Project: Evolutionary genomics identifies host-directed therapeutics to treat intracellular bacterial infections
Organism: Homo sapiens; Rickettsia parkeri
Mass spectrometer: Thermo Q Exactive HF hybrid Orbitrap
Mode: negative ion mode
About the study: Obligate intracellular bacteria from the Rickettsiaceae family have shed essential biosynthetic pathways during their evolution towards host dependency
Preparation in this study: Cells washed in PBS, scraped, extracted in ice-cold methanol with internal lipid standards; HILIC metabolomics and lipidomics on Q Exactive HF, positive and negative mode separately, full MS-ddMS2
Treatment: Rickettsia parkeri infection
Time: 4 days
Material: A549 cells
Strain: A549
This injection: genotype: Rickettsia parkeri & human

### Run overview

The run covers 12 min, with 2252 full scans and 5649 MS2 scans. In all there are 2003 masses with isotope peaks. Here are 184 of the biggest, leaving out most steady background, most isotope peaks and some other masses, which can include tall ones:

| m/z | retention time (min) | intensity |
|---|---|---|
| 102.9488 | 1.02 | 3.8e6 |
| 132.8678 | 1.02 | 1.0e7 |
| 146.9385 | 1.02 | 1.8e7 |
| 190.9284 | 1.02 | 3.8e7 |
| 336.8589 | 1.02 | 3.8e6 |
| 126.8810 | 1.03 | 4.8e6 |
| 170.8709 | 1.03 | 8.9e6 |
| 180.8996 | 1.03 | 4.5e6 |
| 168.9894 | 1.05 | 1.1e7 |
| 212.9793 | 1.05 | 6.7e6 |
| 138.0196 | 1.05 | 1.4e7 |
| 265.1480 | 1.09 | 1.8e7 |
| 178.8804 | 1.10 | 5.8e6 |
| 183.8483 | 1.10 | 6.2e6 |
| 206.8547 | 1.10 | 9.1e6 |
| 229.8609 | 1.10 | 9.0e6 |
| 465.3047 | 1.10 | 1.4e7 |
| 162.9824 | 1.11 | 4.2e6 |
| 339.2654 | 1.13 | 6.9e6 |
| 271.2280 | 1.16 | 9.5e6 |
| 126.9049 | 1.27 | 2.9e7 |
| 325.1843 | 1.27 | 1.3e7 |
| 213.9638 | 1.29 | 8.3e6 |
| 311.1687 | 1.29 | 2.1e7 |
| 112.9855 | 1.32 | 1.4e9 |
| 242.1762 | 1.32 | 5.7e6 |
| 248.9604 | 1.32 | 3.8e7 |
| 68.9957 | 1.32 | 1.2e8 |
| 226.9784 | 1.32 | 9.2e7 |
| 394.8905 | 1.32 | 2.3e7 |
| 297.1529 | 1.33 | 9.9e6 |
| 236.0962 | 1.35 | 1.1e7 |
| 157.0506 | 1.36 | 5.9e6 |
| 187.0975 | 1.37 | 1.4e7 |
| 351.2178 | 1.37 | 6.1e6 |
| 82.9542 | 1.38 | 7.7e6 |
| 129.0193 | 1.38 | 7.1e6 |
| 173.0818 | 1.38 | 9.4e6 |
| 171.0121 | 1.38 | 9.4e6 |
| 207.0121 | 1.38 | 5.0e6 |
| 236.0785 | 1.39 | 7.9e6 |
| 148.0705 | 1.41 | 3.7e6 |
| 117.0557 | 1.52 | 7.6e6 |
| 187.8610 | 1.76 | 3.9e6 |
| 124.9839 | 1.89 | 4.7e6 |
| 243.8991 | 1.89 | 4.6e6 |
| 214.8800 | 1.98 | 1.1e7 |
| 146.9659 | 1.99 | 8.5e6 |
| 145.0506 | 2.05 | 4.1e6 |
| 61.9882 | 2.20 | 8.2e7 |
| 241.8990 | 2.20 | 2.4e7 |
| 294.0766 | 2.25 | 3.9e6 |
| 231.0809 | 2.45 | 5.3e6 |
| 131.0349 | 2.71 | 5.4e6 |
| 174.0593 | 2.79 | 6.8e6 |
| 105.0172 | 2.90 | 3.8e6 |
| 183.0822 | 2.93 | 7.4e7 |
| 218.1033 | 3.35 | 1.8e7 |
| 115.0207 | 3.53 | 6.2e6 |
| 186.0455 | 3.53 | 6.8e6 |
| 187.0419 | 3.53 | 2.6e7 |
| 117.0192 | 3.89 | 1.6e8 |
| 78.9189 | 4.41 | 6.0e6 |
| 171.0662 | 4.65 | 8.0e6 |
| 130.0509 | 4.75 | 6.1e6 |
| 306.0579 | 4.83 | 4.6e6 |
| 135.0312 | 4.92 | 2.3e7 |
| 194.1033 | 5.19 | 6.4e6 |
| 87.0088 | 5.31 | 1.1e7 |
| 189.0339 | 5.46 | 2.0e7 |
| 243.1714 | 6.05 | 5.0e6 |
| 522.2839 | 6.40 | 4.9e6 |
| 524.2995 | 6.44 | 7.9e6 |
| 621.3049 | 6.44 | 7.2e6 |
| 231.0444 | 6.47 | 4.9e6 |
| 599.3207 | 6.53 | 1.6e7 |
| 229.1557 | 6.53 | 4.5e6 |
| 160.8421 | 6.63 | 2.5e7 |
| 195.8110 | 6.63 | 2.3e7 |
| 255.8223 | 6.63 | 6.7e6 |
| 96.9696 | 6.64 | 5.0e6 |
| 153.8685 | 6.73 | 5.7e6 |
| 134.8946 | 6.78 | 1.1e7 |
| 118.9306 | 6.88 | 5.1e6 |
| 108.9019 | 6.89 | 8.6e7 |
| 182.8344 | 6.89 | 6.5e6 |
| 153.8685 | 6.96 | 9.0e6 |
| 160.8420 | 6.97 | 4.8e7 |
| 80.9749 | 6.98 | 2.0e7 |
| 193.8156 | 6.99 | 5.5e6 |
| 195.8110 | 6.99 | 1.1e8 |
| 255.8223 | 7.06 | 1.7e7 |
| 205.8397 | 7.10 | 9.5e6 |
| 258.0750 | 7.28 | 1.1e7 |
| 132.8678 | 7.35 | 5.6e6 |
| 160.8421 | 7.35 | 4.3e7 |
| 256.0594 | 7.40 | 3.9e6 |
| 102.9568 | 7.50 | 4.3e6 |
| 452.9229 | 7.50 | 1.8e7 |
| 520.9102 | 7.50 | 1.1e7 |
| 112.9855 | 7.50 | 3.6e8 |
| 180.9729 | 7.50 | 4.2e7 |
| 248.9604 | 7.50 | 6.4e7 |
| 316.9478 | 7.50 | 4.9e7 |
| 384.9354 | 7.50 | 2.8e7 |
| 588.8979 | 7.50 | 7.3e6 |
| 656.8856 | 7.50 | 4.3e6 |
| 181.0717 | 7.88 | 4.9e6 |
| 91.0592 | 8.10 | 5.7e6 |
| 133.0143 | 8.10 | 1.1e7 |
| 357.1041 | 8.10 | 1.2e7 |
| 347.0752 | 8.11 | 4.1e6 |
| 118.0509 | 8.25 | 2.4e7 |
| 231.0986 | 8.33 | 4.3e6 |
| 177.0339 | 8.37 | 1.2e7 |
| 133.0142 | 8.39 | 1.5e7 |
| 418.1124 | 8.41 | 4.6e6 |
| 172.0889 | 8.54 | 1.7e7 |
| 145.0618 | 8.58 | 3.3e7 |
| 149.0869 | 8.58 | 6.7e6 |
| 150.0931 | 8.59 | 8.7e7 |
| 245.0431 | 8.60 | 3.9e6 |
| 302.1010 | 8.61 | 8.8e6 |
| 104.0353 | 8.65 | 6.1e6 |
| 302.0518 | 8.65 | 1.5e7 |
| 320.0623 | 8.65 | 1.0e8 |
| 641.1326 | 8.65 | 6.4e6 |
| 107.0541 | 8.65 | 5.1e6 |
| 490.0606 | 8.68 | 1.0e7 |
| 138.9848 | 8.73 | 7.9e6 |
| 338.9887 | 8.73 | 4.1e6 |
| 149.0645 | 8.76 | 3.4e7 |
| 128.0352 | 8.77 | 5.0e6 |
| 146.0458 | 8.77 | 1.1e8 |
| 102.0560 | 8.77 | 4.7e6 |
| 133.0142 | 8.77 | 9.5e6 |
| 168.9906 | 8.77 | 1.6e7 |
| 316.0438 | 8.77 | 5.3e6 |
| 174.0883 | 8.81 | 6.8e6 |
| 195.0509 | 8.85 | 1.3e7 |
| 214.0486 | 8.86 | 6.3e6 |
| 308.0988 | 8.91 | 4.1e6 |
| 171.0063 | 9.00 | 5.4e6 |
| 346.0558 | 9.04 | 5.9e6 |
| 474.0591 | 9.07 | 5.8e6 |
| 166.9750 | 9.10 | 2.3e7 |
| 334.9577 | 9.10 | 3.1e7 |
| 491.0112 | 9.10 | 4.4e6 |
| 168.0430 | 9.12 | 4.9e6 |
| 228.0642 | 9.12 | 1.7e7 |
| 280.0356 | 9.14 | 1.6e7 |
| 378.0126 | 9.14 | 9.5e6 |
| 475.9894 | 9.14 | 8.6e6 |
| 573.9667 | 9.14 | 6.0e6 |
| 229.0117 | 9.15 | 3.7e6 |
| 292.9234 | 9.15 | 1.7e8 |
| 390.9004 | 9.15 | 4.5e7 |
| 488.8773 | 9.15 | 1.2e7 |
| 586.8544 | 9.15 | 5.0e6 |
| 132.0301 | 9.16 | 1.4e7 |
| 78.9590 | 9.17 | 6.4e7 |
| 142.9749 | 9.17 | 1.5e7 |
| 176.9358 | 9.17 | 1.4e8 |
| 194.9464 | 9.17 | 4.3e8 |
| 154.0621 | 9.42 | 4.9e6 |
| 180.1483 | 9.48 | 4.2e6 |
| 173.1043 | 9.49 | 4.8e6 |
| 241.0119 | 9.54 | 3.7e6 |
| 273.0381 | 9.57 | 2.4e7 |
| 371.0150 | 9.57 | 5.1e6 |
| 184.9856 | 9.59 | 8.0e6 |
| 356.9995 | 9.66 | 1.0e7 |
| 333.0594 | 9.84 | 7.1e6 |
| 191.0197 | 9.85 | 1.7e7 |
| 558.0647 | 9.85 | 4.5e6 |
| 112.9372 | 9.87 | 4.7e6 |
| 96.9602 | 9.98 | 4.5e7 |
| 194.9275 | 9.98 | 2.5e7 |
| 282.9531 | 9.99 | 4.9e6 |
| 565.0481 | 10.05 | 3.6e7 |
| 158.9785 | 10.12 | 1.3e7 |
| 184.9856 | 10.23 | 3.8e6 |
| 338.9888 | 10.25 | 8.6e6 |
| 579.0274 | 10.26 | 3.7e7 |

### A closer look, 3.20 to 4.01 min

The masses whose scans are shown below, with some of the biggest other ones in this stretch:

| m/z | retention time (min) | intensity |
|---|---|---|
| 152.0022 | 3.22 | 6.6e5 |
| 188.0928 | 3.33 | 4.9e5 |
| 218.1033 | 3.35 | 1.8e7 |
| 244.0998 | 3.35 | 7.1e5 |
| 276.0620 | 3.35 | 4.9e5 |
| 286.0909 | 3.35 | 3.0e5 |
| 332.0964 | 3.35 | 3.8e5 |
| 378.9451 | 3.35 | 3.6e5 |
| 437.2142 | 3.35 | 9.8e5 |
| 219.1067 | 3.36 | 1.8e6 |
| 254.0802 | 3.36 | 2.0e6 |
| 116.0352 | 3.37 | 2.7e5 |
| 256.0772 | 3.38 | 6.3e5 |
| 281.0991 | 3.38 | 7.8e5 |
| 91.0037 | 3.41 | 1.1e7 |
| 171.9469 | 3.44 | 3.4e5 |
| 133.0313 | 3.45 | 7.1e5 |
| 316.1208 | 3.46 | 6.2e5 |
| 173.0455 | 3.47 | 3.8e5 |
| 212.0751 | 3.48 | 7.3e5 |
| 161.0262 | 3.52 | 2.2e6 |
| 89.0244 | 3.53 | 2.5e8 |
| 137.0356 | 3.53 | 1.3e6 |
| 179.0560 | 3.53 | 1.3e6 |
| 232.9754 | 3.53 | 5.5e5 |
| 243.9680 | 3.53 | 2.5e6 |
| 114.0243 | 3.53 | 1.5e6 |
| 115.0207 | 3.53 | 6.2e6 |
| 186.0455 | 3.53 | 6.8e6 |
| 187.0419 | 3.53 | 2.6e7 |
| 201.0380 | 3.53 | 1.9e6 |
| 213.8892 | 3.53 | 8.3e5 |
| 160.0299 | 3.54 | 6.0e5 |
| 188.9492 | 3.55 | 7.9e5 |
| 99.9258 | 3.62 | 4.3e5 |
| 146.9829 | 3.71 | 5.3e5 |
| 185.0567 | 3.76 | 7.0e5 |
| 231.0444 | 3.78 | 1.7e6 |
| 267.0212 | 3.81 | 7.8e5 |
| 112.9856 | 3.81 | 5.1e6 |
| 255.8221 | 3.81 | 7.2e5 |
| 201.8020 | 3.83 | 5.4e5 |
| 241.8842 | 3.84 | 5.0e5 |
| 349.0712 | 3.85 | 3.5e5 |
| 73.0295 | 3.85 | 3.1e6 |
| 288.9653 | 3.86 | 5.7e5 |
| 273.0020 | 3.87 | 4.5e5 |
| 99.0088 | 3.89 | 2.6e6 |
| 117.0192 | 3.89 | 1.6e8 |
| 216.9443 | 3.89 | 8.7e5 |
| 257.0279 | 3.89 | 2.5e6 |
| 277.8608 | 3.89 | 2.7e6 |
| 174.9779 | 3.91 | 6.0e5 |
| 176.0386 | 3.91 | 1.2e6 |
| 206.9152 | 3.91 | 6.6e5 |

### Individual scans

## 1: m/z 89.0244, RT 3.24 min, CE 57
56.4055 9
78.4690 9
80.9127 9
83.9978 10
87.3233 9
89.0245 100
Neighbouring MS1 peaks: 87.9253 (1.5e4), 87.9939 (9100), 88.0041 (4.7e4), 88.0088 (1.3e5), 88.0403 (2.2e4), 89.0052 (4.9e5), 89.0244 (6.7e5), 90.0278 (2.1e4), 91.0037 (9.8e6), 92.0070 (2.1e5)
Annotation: Composition C3H5O3-; not identified further. A better scan would help confirm this.

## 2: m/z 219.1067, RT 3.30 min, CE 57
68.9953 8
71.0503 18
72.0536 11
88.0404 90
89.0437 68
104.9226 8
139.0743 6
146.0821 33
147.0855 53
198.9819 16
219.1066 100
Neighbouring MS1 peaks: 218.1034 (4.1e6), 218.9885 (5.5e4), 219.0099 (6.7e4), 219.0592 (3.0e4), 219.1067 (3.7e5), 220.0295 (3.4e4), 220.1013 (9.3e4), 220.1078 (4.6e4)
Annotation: Composition C9H16NO5-; not identified further. What was isolated is the M+1 isotope of that ion.

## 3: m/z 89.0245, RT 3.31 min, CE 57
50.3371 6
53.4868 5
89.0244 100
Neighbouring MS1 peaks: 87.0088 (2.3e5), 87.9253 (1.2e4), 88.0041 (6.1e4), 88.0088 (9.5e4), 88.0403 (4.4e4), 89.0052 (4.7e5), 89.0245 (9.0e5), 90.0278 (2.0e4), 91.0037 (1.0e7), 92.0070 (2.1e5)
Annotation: Composition C3H5O3-; not identified further. A better scan would help confirm this.

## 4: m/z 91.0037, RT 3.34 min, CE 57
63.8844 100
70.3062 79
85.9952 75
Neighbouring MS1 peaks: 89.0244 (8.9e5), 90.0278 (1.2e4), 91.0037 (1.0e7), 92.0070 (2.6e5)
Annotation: Tentative composition C2H3O4-. A better scan would help confirm this. Some main peaks are unassigned, so the spectrum may be mixed.

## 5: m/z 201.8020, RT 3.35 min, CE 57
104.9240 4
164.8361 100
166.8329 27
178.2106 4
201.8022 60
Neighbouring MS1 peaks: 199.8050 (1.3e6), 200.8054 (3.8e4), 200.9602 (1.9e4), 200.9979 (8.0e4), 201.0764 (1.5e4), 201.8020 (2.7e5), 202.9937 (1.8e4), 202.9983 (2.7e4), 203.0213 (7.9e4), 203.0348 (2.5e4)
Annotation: Reads as inorganic or metal-containing ion. A better scan would help confirm this. (p = 0.78)

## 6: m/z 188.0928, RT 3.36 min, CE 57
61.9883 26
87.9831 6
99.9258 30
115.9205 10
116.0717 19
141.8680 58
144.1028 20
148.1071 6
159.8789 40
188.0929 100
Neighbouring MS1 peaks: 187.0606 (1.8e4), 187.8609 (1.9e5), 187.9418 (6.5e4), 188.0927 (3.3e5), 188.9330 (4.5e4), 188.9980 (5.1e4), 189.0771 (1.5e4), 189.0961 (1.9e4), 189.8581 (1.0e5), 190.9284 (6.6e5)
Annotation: Composition C8H14NO4-; not identified further.

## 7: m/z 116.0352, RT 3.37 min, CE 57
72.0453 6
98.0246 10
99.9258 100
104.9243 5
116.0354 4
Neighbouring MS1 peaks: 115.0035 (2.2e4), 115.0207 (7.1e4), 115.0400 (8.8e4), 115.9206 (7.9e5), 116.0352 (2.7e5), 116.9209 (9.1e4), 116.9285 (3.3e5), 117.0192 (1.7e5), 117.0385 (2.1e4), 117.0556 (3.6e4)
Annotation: C4H6NO3-; most likely C4H7NO3 as [M-H]-. No structure assigned. The spectrum may be mixed.

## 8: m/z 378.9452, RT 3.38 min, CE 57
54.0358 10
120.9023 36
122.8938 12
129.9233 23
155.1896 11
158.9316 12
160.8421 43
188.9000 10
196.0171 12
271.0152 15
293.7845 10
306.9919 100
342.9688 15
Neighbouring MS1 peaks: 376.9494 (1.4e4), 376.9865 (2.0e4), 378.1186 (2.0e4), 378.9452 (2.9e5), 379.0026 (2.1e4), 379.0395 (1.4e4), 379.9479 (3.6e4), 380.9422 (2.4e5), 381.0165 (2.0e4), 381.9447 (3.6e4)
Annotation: Reads as inorganic or metal-containing ion. (p = 0.80)

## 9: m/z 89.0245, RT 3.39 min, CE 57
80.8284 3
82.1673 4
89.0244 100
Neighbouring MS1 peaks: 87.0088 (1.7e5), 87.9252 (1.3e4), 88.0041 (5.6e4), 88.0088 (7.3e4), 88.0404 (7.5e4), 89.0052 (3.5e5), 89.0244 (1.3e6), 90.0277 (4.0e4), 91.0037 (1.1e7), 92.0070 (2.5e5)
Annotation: Composition C3H5O3-; not identified further. A better scan would help confirm this.

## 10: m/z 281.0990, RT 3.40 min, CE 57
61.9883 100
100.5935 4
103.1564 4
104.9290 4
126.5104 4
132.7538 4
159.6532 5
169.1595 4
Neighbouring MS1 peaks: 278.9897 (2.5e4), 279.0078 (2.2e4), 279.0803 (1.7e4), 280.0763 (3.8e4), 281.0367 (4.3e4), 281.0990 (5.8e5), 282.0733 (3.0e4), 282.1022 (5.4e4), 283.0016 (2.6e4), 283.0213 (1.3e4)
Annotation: Composition C9H17N2O8-; not identified further. (p = 0.94)

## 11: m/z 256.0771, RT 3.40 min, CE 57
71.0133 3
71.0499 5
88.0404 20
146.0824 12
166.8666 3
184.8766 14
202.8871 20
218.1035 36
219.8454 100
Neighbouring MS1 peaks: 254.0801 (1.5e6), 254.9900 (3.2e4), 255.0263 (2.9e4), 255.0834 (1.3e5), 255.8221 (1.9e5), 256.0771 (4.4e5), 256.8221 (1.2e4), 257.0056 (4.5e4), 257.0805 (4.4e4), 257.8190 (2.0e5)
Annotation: Composition C9H17ClNO5-; not identified further. What was isolated is the M+2 isotope of that ion.

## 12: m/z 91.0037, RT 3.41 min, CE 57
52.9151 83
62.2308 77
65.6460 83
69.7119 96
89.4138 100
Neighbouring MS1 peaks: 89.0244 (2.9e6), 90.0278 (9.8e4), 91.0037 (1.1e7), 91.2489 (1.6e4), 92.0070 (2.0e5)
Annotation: Tentative composition C2H3O4-. A better scan would help confirm this. Some main peaks are unassigned, so the spectrum may be mixed.

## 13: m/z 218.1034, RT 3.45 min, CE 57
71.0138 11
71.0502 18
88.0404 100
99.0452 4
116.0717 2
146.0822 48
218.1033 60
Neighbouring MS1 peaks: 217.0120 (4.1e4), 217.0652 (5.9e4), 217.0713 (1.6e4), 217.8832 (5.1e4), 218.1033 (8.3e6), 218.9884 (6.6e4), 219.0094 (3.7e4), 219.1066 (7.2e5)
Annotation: Neutral formula C9H17NO5 ([M-H]-); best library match pantothenic acid, SMILES CC(C)(CO)C(O)C(=O)NCCC(=O)O.
Peak assignments: 71.0138 C3H3O2- (C6H13NO3 lost) | 71.0502 C4H7O- (piece *C(C)(C)CO) | 88.0404 C3H6NO2- (C6H10O3 lost) | 99.0452 C5H7O2- (C4H9NO3 lost) | 116.0717 C5H10NO2- (C4H6O3 lost) | 146.0822 C6H12NO3- (piece *NC(=O)C(O)C(C)(C)CO) | 218.1033 C9H16NO5- (precursor)

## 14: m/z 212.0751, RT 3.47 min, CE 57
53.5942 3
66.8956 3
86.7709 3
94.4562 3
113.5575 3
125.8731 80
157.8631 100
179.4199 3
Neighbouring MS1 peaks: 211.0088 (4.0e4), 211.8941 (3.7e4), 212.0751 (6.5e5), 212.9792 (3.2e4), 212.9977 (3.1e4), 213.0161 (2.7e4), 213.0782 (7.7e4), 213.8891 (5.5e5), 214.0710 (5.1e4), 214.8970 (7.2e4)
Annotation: Tentative composition C10H14NO2S-. Some main peaks are unassigned, so the spectrum may be mixed.

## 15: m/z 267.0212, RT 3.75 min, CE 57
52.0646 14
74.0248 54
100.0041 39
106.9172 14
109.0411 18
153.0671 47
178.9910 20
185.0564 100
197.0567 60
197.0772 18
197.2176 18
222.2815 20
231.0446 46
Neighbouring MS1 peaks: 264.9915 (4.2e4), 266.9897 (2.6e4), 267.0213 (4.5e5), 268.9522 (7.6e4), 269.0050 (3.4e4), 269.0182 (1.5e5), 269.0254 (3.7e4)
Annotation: [M+Cl]- of C8H12N2O4S; a weak lead is 2-[(3-acetyl-1,3-thiazolidine-4-carbonyl)amino]acetic acid, CC(=O)N1CSCC1C(=O)NCC(=O)O or something close to it. Another ion of the same compound would help confirm this. (p = 0.51).
Peak assignments: 74.0248 C2H4NO2- (C6H8ClNO2S lost) | 100.0041 C3H2NO3- (C5H10ClNOS lost) | 109.0411 C5H5N2O- (C3H7ClO3S lost) | 153.0671 C7H9N2O2- (CH3ClO2S lost) | 185.0564 C7H9N2O4- (CH3ClS lost) | 197.0567 C8H9N2O4- | 231.0446 C8H11N2O4S- (HCl lost)

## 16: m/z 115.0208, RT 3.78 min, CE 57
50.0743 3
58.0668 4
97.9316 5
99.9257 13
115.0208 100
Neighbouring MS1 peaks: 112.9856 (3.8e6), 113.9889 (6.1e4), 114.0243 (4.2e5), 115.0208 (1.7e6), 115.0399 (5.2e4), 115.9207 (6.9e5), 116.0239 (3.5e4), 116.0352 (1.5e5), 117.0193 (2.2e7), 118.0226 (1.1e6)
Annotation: Reads as inorganic or metal-containing ion. (p = 0.65)

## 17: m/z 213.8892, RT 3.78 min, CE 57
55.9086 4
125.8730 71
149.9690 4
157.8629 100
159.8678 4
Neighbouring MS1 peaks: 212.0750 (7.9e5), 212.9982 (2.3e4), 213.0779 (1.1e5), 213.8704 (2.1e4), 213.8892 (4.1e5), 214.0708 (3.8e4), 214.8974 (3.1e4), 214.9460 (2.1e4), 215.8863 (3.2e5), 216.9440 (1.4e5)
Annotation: Reads as inorganic or metal-containing ion. (p = 0.65)

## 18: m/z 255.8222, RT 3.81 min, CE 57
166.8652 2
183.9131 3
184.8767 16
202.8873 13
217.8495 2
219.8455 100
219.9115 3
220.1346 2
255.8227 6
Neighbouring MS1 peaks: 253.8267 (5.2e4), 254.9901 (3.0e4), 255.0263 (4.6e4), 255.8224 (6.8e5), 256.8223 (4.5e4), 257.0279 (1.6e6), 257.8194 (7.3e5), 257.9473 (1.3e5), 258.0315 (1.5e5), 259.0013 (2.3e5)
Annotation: Reads as inorganic or metal-containing ion. (p = 0.80)

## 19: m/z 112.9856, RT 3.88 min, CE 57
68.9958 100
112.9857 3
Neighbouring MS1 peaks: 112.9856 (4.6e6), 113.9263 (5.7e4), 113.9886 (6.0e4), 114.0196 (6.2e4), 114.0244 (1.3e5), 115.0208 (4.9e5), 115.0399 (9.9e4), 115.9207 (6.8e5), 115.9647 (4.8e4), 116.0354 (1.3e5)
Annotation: Tentative composition C2H2NaO4-. Another ion of the same compound would help confirm this. (p = 0.70).
Peak assignments: 68.9958 CH2NaO2- (CO2 lost) | 112.9857 C2H2NaO4- (precursor)

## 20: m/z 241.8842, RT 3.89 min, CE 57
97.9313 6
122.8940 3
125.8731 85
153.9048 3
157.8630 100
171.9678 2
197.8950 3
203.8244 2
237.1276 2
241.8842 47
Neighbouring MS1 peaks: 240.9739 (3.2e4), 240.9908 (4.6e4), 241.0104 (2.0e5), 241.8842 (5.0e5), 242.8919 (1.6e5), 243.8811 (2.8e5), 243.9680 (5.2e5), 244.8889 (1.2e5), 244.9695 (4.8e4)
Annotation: Reads as inorganic or metal-containing ion. (p = 0.80)

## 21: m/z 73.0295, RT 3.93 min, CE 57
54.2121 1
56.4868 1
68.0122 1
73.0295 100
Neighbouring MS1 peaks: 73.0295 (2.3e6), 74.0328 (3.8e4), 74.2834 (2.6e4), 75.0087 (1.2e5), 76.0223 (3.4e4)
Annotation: Composition C3H5O2-; not identified further. Possibly formed in the source.

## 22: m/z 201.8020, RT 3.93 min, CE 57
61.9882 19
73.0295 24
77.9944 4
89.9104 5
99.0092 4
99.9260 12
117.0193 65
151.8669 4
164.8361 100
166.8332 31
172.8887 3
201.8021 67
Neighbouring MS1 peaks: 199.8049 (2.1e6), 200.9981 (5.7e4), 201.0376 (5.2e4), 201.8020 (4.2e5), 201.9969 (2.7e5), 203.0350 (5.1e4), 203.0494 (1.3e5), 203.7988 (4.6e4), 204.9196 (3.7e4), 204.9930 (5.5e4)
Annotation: Reads as inorganic or metal-containing ion. A better scan would help confirm this. (p = 0.78)

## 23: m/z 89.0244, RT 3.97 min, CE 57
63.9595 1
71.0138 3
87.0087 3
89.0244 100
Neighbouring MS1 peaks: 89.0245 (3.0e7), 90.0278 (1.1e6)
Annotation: C3H5O3-; most likely C3H6O3 as [M-H]-. No structure assigned.

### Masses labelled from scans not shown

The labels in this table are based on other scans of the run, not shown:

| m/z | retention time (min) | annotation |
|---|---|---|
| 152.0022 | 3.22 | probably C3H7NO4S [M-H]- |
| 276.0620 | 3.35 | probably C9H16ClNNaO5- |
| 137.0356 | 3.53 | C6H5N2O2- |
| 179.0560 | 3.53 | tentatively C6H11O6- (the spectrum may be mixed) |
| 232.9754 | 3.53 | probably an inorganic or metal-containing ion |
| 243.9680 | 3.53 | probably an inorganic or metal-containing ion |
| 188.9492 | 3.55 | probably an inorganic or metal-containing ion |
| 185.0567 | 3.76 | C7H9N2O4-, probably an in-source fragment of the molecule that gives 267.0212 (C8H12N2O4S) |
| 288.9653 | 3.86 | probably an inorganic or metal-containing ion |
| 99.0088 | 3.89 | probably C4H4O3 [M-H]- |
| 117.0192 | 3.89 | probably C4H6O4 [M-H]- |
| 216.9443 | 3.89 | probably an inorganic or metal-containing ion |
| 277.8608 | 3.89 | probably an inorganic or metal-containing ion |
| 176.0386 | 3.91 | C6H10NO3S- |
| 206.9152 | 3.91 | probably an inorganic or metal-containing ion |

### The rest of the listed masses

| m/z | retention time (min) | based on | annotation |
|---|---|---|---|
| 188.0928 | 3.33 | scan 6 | probably C8H14NO4- |
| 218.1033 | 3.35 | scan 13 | putatively pantothenic acid, C9H17NO5 [M-H]- |
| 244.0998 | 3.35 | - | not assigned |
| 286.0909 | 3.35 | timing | probably [M-H+HCOONa]- of the molecule that gives 218.1033 (putatively pantothenic acid) |
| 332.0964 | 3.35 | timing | probably [M+CF3COO]- of the molecule that gives 218.1033 (putatively pantothenic acid) |
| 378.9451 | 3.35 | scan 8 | probably an inorganic or metal-containing ion |
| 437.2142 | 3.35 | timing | probably [2M-H]- of the molecule that gives 218.1033 (putatively pantothenic acid) |
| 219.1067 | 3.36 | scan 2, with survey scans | probably an isotope peak of 218.1033 |
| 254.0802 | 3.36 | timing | probably [M+Cl]- of the molecule that gives 218.1033 (putatively pantothenic acid) |
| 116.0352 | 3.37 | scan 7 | probably C4H7NO3 [M-H]- (the spectrum may be mixed) |
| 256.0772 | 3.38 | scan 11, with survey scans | probably an isotope peak of 254.0802 |
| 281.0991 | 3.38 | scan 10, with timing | probably [M+NO3]- of the molecule that gives 218.1033 (putatively pantothenic acid) |
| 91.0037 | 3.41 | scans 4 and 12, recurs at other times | tentatively C2H3O4- (the spectrum may be mixed) (perhaps background, or a peak's tail) |
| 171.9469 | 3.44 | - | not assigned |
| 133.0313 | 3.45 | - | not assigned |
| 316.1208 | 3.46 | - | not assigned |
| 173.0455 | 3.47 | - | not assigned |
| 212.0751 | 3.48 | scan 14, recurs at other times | tentatively C10H14NO2S- (the spectrum may be mixed) (perhaps background, or a peak's tail) |
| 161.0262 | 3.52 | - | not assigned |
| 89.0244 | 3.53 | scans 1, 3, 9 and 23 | probably C3H6O3 [M-H]- |
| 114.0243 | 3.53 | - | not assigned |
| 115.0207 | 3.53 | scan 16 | probably an inorganic or metal-containing ion |
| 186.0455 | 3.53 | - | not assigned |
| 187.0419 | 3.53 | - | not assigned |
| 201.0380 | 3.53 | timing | probably [2M+Na-2H]- of the molecule that gives 89.0244 (C3H6O3) |
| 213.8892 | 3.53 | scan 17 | probably an inorganic or metal-containing ion |
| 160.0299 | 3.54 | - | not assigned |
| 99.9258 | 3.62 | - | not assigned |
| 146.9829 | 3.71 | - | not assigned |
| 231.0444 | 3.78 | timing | probably [M-H]- of the molecule that gives 267.0212 (C8H12N2O4S) |
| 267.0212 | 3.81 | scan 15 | tentatively 2-[(3-acetyl-1,3-thiazolidine-4-carbonyl)amino]acetic acid or an isomer, C8H12N2O4S [M+Cl]- |
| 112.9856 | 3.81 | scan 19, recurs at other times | tentatively C2H2NaO4- (perhaps background, or a peak's tail) |
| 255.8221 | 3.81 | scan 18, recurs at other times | probably an inorganic or metal-containing ion (perhaps background, or a peak's tail) |
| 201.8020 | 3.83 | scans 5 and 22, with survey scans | probably an isotope peak of 199.8050 |
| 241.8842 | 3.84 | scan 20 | probably an inorganic or metal-containing ion |
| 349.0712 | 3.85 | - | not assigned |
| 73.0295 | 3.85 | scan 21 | probably C3H5O2- |
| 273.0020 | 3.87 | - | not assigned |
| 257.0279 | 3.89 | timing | probably [2M+Na-2H]- of the molecule that gives 117.0192 (C4H6O4) |
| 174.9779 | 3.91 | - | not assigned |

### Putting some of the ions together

- At 3.35 min, 6 masses probably come from one molecule, putatively pantothenic acid (C9H17NO5): 218.1033 [M-H]-, 254.0802 [M+Cl]-, 281.0991 [M+NO3]-, 286.0909 [M-H+HCOONa]-, 332.0964 [M+CF3COO]- and 437.2142 [2M-H]-.
- At 3.53 min, 2 masses probably come from one molecule, C3H6O3: 89.0244 [M-H]- and 201.0380 [2M+Na-2H]-.
- At 3.81 min, 3 masses probably come from one molecule, tentatively 2-[(3-acetyl-1,3-thiazolidine-4-carbonyl)amino]acetic acid or an isomer (C8H12N2O4S): 267.0212 [M+Cl]-, 231.0444 [M-H]- and 185.0567 fragment.
- At 3.89 min, 2 masses probably come from one molecule, C4H6O4: 117.0192 [M-H]- and 257.0279 [2M+Na-2H]-.